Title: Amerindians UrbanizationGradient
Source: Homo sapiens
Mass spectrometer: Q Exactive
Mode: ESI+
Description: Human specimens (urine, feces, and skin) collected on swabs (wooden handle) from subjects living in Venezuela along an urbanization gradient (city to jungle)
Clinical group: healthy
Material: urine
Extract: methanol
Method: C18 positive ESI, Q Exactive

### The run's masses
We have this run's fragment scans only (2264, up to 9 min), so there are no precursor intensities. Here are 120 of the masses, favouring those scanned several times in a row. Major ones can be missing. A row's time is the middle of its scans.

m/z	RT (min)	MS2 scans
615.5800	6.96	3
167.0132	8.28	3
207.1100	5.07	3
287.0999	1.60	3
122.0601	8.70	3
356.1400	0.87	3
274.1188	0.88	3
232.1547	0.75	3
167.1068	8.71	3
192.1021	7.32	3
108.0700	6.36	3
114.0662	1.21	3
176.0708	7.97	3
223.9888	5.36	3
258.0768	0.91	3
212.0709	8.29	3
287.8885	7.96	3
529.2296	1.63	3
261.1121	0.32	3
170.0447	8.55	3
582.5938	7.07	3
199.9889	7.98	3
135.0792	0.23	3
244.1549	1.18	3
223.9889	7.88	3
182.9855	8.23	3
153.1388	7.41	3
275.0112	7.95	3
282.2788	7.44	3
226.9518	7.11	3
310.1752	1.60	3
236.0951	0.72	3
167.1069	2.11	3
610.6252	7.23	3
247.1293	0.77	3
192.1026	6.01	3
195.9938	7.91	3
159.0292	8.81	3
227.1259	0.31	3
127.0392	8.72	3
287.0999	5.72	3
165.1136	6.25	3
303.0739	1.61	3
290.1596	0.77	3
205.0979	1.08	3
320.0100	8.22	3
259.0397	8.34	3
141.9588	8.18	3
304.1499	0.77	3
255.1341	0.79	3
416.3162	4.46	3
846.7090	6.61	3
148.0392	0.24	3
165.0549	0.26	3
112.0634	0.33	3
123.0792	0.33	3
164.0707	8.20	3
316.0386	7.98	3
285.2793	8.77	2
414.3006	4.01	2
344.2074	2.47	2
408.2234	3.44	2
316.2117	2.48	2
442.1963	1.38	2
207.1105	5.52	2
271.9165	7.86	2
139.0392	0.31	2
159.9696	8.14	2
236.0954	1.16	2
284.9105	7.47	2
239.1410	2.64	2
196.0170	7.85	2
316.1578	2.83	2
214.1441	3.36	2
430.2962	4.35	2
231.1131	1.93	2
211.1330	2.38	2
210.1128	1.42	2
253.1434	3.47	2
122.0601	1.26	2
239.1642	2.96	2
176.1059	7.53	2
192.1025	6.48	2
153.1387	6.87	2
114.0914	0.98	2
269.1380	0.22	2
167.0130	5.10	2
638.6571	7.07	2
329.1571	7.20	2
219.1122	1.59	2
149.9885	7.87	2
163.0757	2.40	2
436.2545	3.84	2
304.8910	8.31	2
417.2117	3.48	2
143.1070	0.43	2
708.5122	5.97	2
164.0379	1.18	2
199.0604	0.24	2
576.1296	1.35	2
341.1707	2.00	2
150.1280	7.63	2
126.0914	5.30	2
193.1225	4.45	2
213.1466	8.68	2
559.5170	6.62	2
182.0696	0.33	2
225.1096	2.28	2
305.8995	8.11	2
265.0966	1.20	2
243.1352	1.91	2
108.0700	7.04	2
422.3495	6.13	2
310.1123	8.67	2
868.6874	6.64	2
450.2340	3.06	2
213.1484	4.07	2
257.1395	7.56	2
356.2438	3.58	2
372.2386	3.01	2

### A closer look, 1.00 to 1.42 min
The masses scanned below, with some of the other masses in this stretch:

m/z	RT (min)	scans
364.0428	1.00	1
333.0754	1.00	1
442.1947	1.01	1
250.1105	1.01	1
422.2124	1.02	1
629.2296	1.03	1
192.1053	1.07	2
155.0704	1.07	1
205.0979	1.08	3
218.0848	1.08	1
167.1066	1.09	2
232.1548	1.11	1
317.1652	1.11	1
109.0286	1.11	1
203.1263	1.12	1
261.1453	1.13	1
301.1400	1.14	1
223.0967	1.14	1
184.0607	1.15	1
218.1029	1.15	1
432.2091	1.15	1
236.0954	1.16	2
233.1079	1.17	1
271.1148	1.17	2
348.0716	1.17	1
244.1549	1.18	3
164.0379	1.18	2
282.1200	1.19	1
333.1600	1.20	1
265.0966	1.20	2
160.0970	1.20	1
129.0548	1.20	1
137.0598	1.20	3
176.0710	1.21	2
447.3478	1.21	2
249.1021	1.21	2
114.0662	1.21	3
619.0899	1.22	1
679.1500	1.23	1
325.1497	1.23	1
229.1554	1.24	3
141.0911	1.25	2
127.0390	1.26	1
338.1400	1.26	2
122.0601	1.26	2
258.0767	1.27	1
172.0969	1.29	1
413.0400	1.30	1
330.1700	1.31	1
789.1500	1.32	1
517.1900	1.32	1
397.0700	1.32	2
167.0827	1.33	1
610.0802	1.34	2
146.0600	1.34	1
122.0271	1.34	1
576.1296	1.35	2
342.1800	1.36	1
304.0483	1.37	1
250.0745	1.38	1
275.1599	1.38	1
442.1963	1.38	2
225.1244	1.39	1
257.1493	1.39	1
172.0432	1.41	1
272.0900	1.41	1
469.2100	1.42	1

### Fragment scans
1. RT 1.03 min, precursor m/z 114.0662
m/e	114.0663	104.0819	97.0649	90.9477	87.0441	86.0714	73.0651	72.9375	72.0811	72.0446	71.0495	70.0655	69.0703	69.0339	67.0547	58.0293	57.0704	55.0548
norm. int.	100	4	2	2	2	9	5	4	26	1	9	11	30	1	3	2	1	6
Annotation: Ion formula probably C4H8N3O+. This scan alone may not settle the call.

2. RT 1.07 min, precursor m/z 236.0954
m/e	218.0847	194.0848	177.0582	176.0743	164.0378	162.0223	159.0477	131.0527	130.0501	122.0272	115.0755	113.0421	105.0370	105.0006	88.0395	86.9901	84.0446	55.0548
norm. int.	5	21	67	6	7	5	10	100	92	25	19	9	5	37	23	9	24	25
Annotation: C9H18NO4S+; most likely C9H17NO4S as [M+H]+. No structure assigned. (p = 1.00).
Ranked candidates for C9H17NO4S [M+H]+: 2-acetamido-3-(4-hydroxybutan-2-ylsulfanyl)propanoic acid, CC(=O)NC(CSC(C)CCO)C(=O)O: 0.12; CC(=O)NC(CSCC(C)CO)C(=O)O: 0.05; none of these: 0.83
Fragment ions: 55.0548 C4H7+; 84.0446 C4H6NO+; 86.9901 C3H3OS+; 88.0395 C3H6NO2+; 105.0006 C3H5O2S+; 105.0370 C4H9OS+; 113.0421 C6H9S+; 115.0755 C6H11O2+; 122.0272 C3H8NO2S+; 130.0501 C5H8NO3+; 131.0527 C6H11OS+; 159.0477 C7H11O2S+; 162.0223 C5H8NO3S+; 164.0378 C5H10NO3S+; 176.0743 C7H14NO2S+; 177.0582 C7H13O3S+; 194.0848 C7H16NO3S+; 218.0847 C9H16NO3S+

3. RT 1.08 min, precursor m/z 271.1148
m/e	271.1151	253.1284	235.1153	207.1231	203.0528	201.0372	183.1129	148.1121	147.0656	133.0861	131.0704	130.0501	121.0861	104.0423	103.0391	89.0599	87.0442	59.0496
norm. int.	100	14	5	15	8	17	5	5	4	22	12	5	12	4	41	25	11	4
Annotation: Likely magnesium adduct ion: MgC13H20O3Na+. (p = 0.53)

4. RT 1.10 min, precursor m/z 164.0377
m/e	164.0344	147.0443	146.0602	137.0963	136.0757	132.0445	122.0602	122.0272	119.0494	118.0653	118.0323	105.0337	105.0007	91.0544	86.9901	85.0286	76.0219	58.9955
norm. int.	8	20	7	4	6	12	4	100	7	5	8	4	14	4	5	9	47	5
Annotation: Tentatively N-acetyl-l-cysteine, CC(=O)NC(CS)C(=O)O or a related isomer (C5H9NO3S, [M+H]+). (p = 0.69).
Ranked candidates for C5H9NO3S [M+H]+: N-acetyl-l-cysteine, CC(=O)NC(CS)C(=O)O: 0.41; none of these: 0.59
Fragment ions: 58.9955 C2H3S+; 76.0219 C2H6NS+; 85.0286 C4H5O2+; 86.9901 C3H3OS+; 105.0007 C3H5O2S+; 118.0323 C4H8NOS+; 122.0272 C3H8NO2S+

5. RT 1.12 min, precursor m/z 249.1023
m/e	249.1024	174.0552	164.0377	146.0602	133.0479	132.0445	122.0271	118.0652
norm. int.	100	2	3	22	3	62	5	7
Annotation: Composition C16H13N2O+; not identified further. (p = 1.00).
Fragment ions: 118.0652 C8H8N+; 132.0445 C8H6NO+; 146.0602 C9H8NO+; 249.1024 C16H13N2O+ (precursor)

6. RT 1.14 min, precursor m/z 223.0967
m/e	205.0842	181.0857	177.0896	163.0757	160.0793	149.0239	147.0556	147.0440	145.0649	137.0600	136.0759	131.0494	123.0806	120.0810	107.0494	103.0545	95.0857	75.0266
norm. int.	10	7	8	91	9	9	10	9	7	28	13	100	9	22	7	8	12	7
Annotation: Precursor loses C2H4O2 to 163.0757. Formula candidates: C12H15O4+ 0.86. If right, neutral C12H14O4, [M+H]+. If C12H15O4+: assigned ions: 181.0857 C10H13O3+, 163.0757 C10H11O2+, 149.0239 C8H5O3+, 147.0440 C9H7O2+, 145.0649 C10H9O+, 137.0600 C8H9O2+, 131.0494 C9H7O+, 123.0806 C8H11O+, 107.0494 C7H7O+, 103.0545 C8H7+, 95.0857 C7H11+.

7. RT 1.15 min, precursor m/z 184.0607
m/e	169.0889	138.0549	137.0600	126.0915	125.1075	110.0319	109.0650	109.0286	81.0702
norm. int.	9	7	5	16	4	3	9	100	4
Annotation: Composition C8H10NO4+; not identified further. (p = 1.00).
Fragment ions: 109.0286 C6H5O2+; 109.0650 C7H9O+; 138.0549 C7H8NO2+

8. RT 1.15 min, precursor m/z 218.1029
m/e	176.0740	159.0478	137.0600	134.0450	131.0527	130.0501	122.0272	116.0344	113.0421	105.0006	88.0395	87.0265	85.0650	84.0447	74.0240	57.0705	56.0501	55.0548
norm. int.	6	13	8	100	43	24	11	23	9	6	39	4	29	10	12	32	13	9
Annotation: C9H16NO5+; most likely C9H15NO5 as [M+H]+. No structure assigned. (p = 0.96). Likely class: Carboxylic acids and derivatives.
Ranked candidates for C9H15NO5 [M+H]+: 2-(pentanoylamino)butanedioic acid, CCCCC(=O)NC(CC(=O)O)C(=O)O (in silico): 0.20; 2-(3-methylbutanoylamino)butanedioic acid, CC(C)CC(=O)NC(CC(=O)O)C(=O)O: 0.06; none of these: 0.74
Fragment ions: 55.0548 C4H7+; 56.0501 C3H6N+; 57.0705 C4H9+; 74.0240 C2H4NO2+; 84.0447 C4H6NO+; 85.0650 C5H9O+; 88.0395 C3H6NO2+; 116.0344 C4H6NO3+; 130.0501 C5H8NO3+; 134.0450 C4H8NO4+; 137.0600 C8H9O2+

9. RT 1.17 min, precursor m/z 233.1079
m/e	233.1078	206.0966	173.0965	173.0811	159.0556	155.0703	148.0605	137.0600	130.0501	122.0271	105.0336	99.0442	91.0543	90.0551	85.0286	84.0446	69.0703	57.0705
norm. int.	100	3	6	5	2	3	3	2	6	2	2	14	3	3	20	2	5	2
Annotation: Precursor loses HCN to 206.0966. Small ions: 91.0543 C7H7+, 90.0551 C3H8NO2+, 84.0446 C4H6NO+, 69.0703 C5H9+.

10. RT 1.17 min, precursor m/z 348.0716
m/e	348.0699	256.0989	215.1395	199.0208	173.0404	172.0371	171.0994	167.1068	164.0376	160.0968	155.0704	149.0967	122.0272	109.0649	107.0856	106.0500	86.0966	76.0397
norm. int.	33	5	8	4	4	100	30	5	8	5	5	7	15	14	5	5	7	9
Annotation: Ion formula probably C14H15NNaO8+. This scan alone may not settle the call. (p = 0.69).
Fragment ions: 76.0397 C2H6NO2+; 106.0500 C3H8NO3+; 107.0856 C8H11+; 109.0649 C7H9O+; 149.0967 C10H13O+; 155.0704 C8H11O3+; 172.0371 C8H7NNaO2+; 199.0208 C6H8NaO6+; 348.0699 C14H15NNaO8+ (precursor)

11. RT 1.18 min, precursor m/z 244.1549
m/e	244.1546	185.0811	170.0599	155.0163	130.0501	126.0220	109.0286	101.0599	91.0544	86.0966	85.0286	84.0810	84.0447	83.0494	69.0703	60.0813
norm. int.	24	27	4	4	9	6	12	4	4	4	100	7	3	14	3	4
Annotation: CAR 5:1, C12H21NO4, [M+H]+; acylcarnitine by its class-specific fragments.
Fragment ions: 60.0813 C3H10N+; 83.0494 C5H7O+; 84.0810 C5H10N+; 85.0286 C4H5O2+; 86.0966 C5H12N+; 101.0599 C5H9O2+; 109.0286 C6H5O2+; 130.0501 C5H8NO3+; 185.0811 C9H13O4+; 244.1546 C12H22NO4+ (precursor)

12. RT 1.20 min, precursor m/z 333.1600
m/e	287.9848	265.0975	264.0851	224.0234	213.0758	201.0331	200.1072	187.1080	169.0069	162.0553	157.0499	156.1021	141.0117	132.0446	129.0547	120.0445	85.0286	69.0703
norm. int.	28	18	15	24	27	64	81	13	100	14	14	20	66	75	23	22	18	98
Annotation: Precursor loses C5H8 to 265.0975. Small ions: 85.0286 C4H5O2+, 69.0703 C5H9+. Formula candidates: C13H25N4O4S+ 0.16.

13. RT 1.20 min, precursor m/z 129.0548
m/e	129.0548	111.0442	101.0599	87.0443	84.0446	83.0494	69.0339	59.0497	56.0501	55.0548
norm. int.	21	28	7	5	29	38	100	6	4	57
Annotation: Composition C6H9O3+; not identified further. (p = 1.00).
Fragment ions: 55.0548 C4H7+; 59.0497 C3H7O+; 69.0339 C4H5O+; 83.0494 C5H7O+; 87.0443 C4H7O2+; 101.0599 C5H9O2+; 111.0442 C6H7O2+; 129.0548 C6H9O3+ (precursor)

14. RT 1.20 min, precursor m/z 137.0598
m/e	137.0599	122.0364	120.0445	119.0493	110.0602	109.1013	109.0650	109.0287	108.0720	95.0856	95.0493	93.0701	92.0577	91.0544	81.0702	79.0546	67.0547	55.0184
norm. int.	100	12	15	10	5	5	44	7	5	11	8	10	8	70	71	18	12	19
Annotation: Composition C8H9O2+; not identified further. (p = 1.00).
Fragment ions: 55.0184 C3H3O+; 67.0547 C5H7+; 79.0546 C6H7+; 81.0702 C6H9+; 91.0544 C7H7+; 93.0701 C7H9+; 95.0493 C6H7O+; 109.0287 C6H5O2+; 109.0650 C7H9O+; 119.0493 C8H7O+; 122.0364 C7H6O2+•; 137.0599 C8H9O2+ (precursor)

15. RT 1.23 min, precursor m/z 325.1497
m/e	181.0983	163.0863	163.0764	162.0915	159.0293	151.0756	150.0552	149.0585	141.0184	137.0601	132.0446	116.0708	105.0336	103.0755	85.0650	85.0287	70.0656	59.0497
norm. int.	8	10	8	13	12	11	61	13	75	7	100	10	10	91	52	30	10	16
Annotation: C13H25O9+; most likely C13H24O9 as [M+H]+. No structure assigned. (p = 0.96).
Fragment ions: 59.0497 C3H7O+; 85.0287 C4H5O2+; 85.0650 C5H9O+; 103.0755 C5H11O2+; 105.0336 C7H5O+; 137.0601 C8H9O2+; 141.0184 C6H5O4+; 151.0756 C9H11O2+; 159.0293 C6H7O5+; 163.0764 C10H11O2+

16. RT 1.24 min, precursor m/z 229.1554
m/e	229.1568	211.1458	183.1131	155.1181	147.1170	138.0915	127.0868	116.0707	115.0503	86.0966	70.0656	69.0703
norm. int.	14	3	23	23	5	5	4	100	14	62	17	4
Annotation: C11H21N2O3+; most likely C11H20N2O3 as [M+H]+. No structure assigned. (p = 0.90).
Fragment ions: 70.0656 C4H8N+; 86.0966 C5H12N+; 115.0503 C4H7N2O2+; 116.0707 C5H10NO2+; 138.0915 C8H12NO+; 155.1181 C8H15N2O+; 183.1131 C9H15N2O2+; 229.1568 C11H21N2O3+ (precursor)

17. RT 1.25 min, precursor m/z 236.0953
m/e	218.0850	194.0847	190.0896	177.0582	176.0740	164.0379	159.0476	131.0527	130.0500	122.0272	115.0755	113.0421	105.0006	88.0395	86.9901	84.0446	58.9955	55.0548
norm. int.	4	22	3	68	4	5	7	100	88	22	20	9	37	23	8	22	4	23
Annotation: C9H18NO4S+; most likely C9H17NO4S as [M+H]+. No structure assigned. (p = 1.00). Likely class: Carboxylic acids and derivatives.
Ranked candidates for C9H17NO4S [M+H]+: 2-acetamido-3-(4-hydroxybutan-2-ylsulfanyl)propanoic acid, CC(=O)NC(CSC(C)CCO)C(=O)O: 0.12; CC(=O)NC(CSCC(C)CO)C(=O)O: 0.05; none of these: 0.83
Fragment ions: 55.0548 C4H7+; 84.0446 C4H6NO+; 86.9901 C3H3OS+; 88.0395 C3H6NO2+; 105.0006 C3H5O2S+; 113.0421 C6H9S+; 115.0755 C6H11O2+; 122.0272 C3H8NO2S+; 130.0500 C5H8NO3+; 131.0527 C6H11OS+; 159.0476 C7H11O2S+; 164.0379 C5H10NO3S+; 177.0582 C7H13O3S+; 194.0847 C7H16NO3S+; 218.0850 C9H16NO3S+

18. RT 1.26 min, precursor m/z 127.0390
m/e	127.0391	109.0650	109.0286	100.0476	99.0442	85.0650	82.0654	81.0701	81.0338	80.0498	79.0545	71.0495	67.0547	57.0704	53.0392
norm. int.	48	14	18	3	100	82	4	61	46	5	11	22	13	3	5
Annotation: Composition C6H7O3+; not identified further. (p = 1.00).
Fragment ions: 53.0392 C4H5+; 71.0495 C4H7O+; 81.0338 C5H5O+; 99.0442 C5H7O2+; 109.0286 C6H5O2+; 127.0391 C6H7O3+ (precursor)

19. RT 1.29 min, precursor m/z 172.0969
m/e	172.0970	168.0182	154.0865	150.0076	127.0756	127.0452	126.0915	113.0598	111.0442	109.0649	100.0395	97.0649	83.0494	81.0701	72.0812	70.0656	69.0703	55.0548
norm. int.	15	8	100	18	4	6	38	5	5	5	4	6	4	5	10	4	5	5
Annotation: Composition C8H14NO3+; not identified further. (p = 1.00).
Fragment ions: 55.0548 C4H7+; 69.0703 C5H9+; 70.0656 C4H8N+; 72.0812 C4H10N+; 81.0701 C6H9+; 83.0494 C5H7O+; 97.0649 C6H9O+; 109.0649 C7H9O+; 111.0442 C6H7O2+; 113.0598 C6H9O2+; 126.0915 C7H12NO+; 127.0756 C7H11O2+; 154.0865 C8H12NO2+; 172.0970 C8H14NO3+ (precursor)

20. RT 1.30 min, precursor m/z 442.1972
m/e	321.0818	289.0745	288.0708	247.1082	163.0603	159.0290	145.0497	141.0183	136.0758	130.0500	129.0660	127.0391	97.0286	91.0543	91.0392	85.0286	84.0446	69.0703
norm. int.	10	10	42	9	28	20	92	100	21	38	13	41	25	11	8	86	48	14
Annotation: Small ions: 130.0500 C5H8NO3+, 91.0543 C7H7+, 91.0392 C3H7O3+, 85.0286 C4H5O2+, 84.0446 C4H6NO+, 69.0703 C5H9+.

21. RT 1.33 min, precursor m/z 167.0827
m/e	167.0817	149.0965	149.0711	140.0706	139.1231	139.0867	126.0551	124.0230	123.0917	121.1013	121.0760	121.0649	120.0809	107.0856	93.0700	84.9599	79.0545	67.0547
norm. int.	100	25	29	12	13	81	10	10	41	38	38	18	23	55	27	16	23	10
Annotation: C8H11N2O2+; most likely C8H10N2O2 as [M+H]+. No structure assigned. (p = 0.94).
Fragment ions: 67.0547 C5H7+; 79.0545 C6H7+; 93.0700 C7H9+; 121.0760 C7H9N2+; 123.0917 C7H11N2+; 126.0551 C6H8NO2+; 139.0867 C7H11N2O+; 140.0706 C7H10NO2+; 149.0711 C8H9N2O+; 167.0817 C8H11N2O2+ (precursor)

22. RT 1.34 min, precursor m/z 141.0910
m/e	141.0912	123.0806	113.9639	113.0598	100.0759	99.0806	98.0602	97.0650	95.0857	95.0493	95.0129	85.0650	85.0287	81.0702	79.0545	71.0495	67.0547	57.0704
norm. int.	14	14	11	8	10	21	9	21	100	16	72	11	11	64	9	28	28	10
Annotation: Composition C8H13O2+; not identified further. (p = 0.99).
Fragment ions: 57.0704 C4H9+; 67.0547 C5H7+; 71.0495 C4H7O+; 79.0545 C6H7+; 81.0702 C6H9+; 85.0287 C4H5O2+; 85.0650 C5H9O+; 95.0493 C6H7O+; 95.0857 C7H11+; 97.0650 C6H9O+; 99.0806 C6H11O+; 113.0598 C6H9O2+; 123.0806 C8H11O+; 141.0912 C8H13O2+ (precursor)

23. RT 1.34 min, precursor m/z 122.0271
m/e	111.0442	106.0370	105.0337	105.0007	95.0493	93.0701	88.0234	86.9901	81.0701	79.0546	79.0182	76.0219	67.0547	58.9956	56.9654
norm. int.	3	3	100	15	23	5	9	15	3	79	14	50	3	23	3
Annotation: Composition C3H8NO2S+; not identified further. Some main peaks are unassigned, so the spectrum may be mixed.

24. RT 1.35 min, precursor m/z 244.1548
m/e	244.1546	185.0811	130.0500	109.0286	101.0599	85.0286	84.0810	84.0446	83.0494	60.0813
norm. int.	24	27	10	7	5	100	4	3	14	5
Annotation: Composition C12H22NO4+; not identified further. (p = 1.00).
Fragment ions: 60.0813 C3H10N+; 83.0494 C5H7O+; 84.0810 C5H10N+; 85.0286 C4H5O2+; 101.0599 C5H9O2+; 109.0286 C6H5O2+; 130.0500 C5H8NO3+; 185.0811 C9H13O4+; 244.1546 C12H22NO4+ (precursor)

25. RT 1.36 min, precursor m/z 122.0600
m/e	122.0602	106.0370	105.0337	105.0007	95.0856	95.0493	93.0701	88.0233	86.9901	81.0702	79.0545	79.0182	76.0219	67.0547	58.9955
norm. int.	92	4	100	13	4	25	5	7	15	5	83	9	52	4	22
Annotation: Composition C7H8NO+; not identified further. (p = 1.00). Likely class: Benzene and substituted derivatives.
Fragment ions: 79.0182 C5H3O+; 79.0545 C6H7+; 95.0493 C6H7O+; 105.0337 C7H5O+; 122.0602 C7H8NO+ (precursor)

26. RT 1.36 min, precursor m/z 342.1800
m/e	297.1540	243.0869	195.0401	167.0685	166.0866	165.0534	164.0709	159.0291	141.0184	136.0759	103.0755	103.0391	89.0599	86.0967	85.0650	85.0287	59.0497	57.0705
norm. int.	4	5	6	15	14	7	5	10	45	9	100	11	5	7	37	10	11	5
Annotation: Small ions: 103.0391 C4H7O3+, 89.0599 C4H9O2+, 86.0967 C5H12N+, 85.0287 C4H5O2+, 59.0497 C3H7O+, 57.0705 C4H9+.

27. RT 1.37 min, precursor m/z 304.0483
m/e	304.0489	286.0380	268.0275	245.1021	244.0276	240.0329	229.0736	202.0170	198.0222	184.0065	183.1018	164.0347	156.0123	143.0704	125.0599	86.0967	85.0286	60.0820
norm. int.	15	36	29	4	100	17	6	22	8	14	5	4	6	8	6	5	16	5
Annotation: C11H14NO7S+; most likely C11H13NO7S as [M+H]+. No structure assigned. (p = 0.75).
Fragment ions: 60.0820 C3H10N+; 85.0286 C4H5O2+; 125.0599 C7H9O2+; 143.0704 C7H11O3+; 156.0123 C6H6NO2S+; 164.0347 C8H6NO3+; 184.0065 C7H6NO3S+; 198.0222 C8H8NO3S+; 202.0170 C7H8NO4S+; 240.0329 C10H10NO4S+; 244.0276 C9H10NO5S+; 268.0275 C11H10NO5S+; 286.0380 C11H12NO6S+; 304.0489 C11H14NO7S+ (precursor)

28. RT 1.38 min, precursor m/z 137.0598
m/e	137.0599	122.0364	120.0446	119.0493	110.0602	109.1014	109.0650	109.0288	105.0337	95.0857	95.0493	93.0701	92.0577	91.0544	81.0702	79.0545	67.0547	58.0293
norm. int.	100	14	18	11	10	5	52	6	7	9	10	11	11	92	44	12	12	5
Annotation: Composition C8H9O2+; not identified further. (p = 1.00).
Fragment ions: 67.0547 C5H7+; 79.0545 C6H7+; 81.0702 C6H9+; 91.0544 C7H7+; 93.0701 C7H9+; 95.0493 C6H7O+; 105.0337 C7H5O+; 109.0288 C6H5O2+; 109.0650 C7H9O+; 119.0493 C8H7O+; 122.0364 C7H6O2+•; 137.0599 C8H9O2+ (precursor)

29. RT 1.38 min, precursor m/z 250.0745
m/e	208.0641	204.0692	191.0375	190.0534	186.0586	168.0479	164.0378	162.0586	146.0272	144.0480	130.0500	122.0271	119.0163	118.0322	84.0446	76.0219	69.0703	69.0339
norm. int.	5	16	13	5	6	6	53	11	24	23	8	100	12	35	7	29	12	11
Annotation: C9H16NO5S+; most likely C9H15NO5S as [M+H]+. No structure assigned. (p = 0.98).
Ranked candidates for C9H15NO5S [M+H]+: 3-[(2R)-2-acetamido-2-carboxyethyl]sulfanylbutanoic acid, CC(=O)NC(CSC(C)CC(=O)O)C(=O)O: 0.35; CC(=O)NC(CSCC(C)C(=O)O)C(=O)O: 0.11; none of these: 0.54
Fragment ions: 69.0339 C4H5O+; 69.0703 C5H9+; 76.0219 C2H6NS+; 84.0446 C4H6NO+; 118.0322 C4H8NOS+; 119.0163 C4H7O2S+; 122.0271 C3H8NO2S+; 130.0500 C5H8NO3+; 144.0480 C6H10NOS+; 146.0272 C5H8NO2S+; 162.0586 C6H12NO2S+; 164.0378 C5H10NO3S+; 168.0479 C8H10NOS+; 186.0586 C8H12NO2S+; 190.0534 C7H12NO3S+; 191.0375 C7H11O4S+; 204.0692 C8H14NO3S+; 208.0641 C7H14NO4S+

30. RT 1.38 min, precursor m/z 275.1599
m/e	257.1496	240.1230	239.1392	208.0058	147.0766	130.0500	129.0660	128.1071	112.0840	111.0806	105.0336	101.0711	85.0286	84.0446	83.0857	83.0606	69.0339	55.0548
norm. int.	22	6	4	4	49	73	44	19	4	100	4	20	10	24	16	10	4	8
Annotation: C12H23N2O5+; most likely C12H22N2O5 as [M+H]+. No structure assigned. (p = 0.96). Likely class: Carboxylic acids and derivatives.
Ranked candidates for C12H22N2O5 [M+H]+: N(2)-(3-hydroxy-3-methylhexanoyl)-glutamine, CCCC(C)(O)CC(=O)NC(CCC(N)=O)C(=O)O: 0.06; 5-amino-2-(3-hydroxyheptanoylamino)-5-oxopentanoic acid, CCCCC(O)CC(=O)NC(CCC(N)=O)C(=O)O (in silico): 0.04; none of these: 0.90
Fragment ions: 55.0548 C4H7+; 83.0606 C4H7N2+; 83.0857 C6H11+; 84.0446 C4H6NO+; 85.0286 C4H5O2+; 101.0711 C4H9N2O+; 111.0806 C7H11O+; 128.1071 C7H14NO+; 129.0660 C5H9N2O2+; 130.0500 C5H8NO3+; 147.0766 C5H11N2O3+; 239.1392 C12H19N2O3+; 240.1230 C12H18NO4+; 257.1496 C12H21N2O4+

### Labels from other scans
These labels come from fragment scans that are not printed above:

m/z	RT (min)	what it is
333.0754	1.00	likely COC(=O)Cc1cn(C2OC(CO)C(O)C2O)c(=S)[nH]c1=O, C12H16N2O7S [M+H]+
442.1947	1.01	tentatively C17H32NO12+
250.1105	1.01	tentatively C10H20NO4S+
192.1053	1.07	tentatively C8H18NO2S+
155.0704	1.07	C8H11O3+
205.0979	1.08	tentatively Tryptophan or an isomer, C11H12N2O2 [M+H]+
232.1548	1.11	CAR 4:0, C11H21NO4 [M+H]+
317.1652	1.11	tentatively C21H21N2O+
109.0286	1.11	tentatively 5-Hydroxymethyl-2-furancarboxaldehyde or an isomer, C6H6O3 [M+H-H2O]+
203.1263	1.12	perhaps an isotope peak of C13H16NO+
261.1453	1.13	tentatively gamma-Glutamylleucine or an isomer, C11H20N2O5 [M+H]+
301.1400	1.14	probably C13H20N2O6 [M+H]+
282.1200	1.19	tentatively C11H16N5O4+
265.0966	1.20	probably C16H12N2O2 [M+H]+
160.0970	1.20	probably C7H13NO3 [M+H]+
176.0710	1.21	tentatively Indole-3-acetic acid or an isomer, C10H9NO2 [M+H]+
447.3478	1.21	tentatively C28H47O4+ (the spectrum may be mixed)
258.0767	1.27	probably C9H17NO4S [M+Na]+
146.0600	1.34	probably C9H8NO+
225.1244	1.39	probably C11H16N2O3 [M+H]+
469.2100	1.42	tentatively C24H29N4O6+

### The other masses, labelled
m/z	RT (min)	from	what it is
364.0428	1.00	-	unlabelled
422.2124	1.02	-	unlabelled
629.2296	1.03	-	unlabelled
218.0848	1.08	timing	probably [M+H-H2O]+ of the molecule that gives 236.0954 (C9H17NO4S)
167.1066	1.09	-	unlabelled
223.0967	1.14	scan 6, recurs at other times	unlabelled (perhaps background, or a peak's tail)
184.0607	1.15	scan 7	C8H10NO4+
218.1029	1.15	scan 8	probably C9H15NO5 [M+H]+
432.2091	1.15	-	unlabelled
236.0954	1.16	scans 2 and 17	probably C9H17NO4S [M+H]+
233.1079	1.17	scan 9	unlabelled
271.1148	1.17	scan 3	probably a magnesium adduct ion
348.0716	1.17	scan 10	tentatively C14H15NNaO8+
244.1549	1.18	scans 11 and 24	CAR 5:1, C12H21NO4 [M+H]+
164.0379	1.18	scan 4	tentatively N-acetyl-l-cysteine or an isomer, C5H9NO3S [M+H]+
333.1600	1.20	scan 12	unlabelled
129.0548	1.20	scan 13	C6H9O3+
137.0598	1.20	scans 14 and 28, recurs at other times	C8H9O2+ (perhaps background, or a peak's tail)
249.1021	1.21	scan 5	C16H13N2O+
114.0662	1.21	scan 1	tentatively C4H8N3O+
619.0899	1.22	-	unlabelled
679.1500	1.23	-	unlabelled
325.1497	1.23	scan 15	probably C13H24O9 [M+H]+
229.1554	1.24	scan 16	probably C11H20N2O3 [M+H]+
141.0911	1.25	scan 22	C8H13O2+
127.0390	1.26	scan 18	C6H7O3+
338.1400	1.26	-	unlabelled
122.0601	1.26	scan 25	C7H8NO+
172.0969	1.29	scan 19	C8H14NO3+
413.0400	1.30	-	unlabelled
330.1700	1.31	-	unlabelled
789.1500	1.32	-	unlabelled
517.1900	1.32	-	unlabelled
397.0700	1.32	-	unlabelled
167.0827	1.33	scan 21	probably C8H10N2O2 [M+H]+
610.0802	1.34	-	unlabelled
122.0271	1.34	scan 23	probably C3H8NO2S+ (the spectrum may be mixed)
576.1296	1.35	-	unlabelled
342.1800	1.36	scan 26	unlabelled
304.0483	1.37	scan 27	probably C11H13NO7S [M+H]+
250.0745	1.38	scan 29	probably C9H15NO5S [M+H]+
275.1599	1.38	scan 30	probably C12H22N2O5 [M+H]+
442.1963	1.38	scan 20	unlabelled
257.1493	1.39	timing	probably [M+H-H2O]+ of the molecule that gives 275.1599 (C12H22N2O5)
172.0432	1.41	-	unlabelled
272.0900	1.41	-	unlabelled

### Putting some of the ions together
- At 1.16 min, 2 masses probably come from one molecule, C9H17NO4S: 236.0954 [M+H]+ and 218.0848 [M+H-H2O]+.
- At 1.38 min, 2 masses probably come from one molecule, C12H22N2O5: 275.1599 [M+H]+ and 257.1493 [M+H-H2O]+.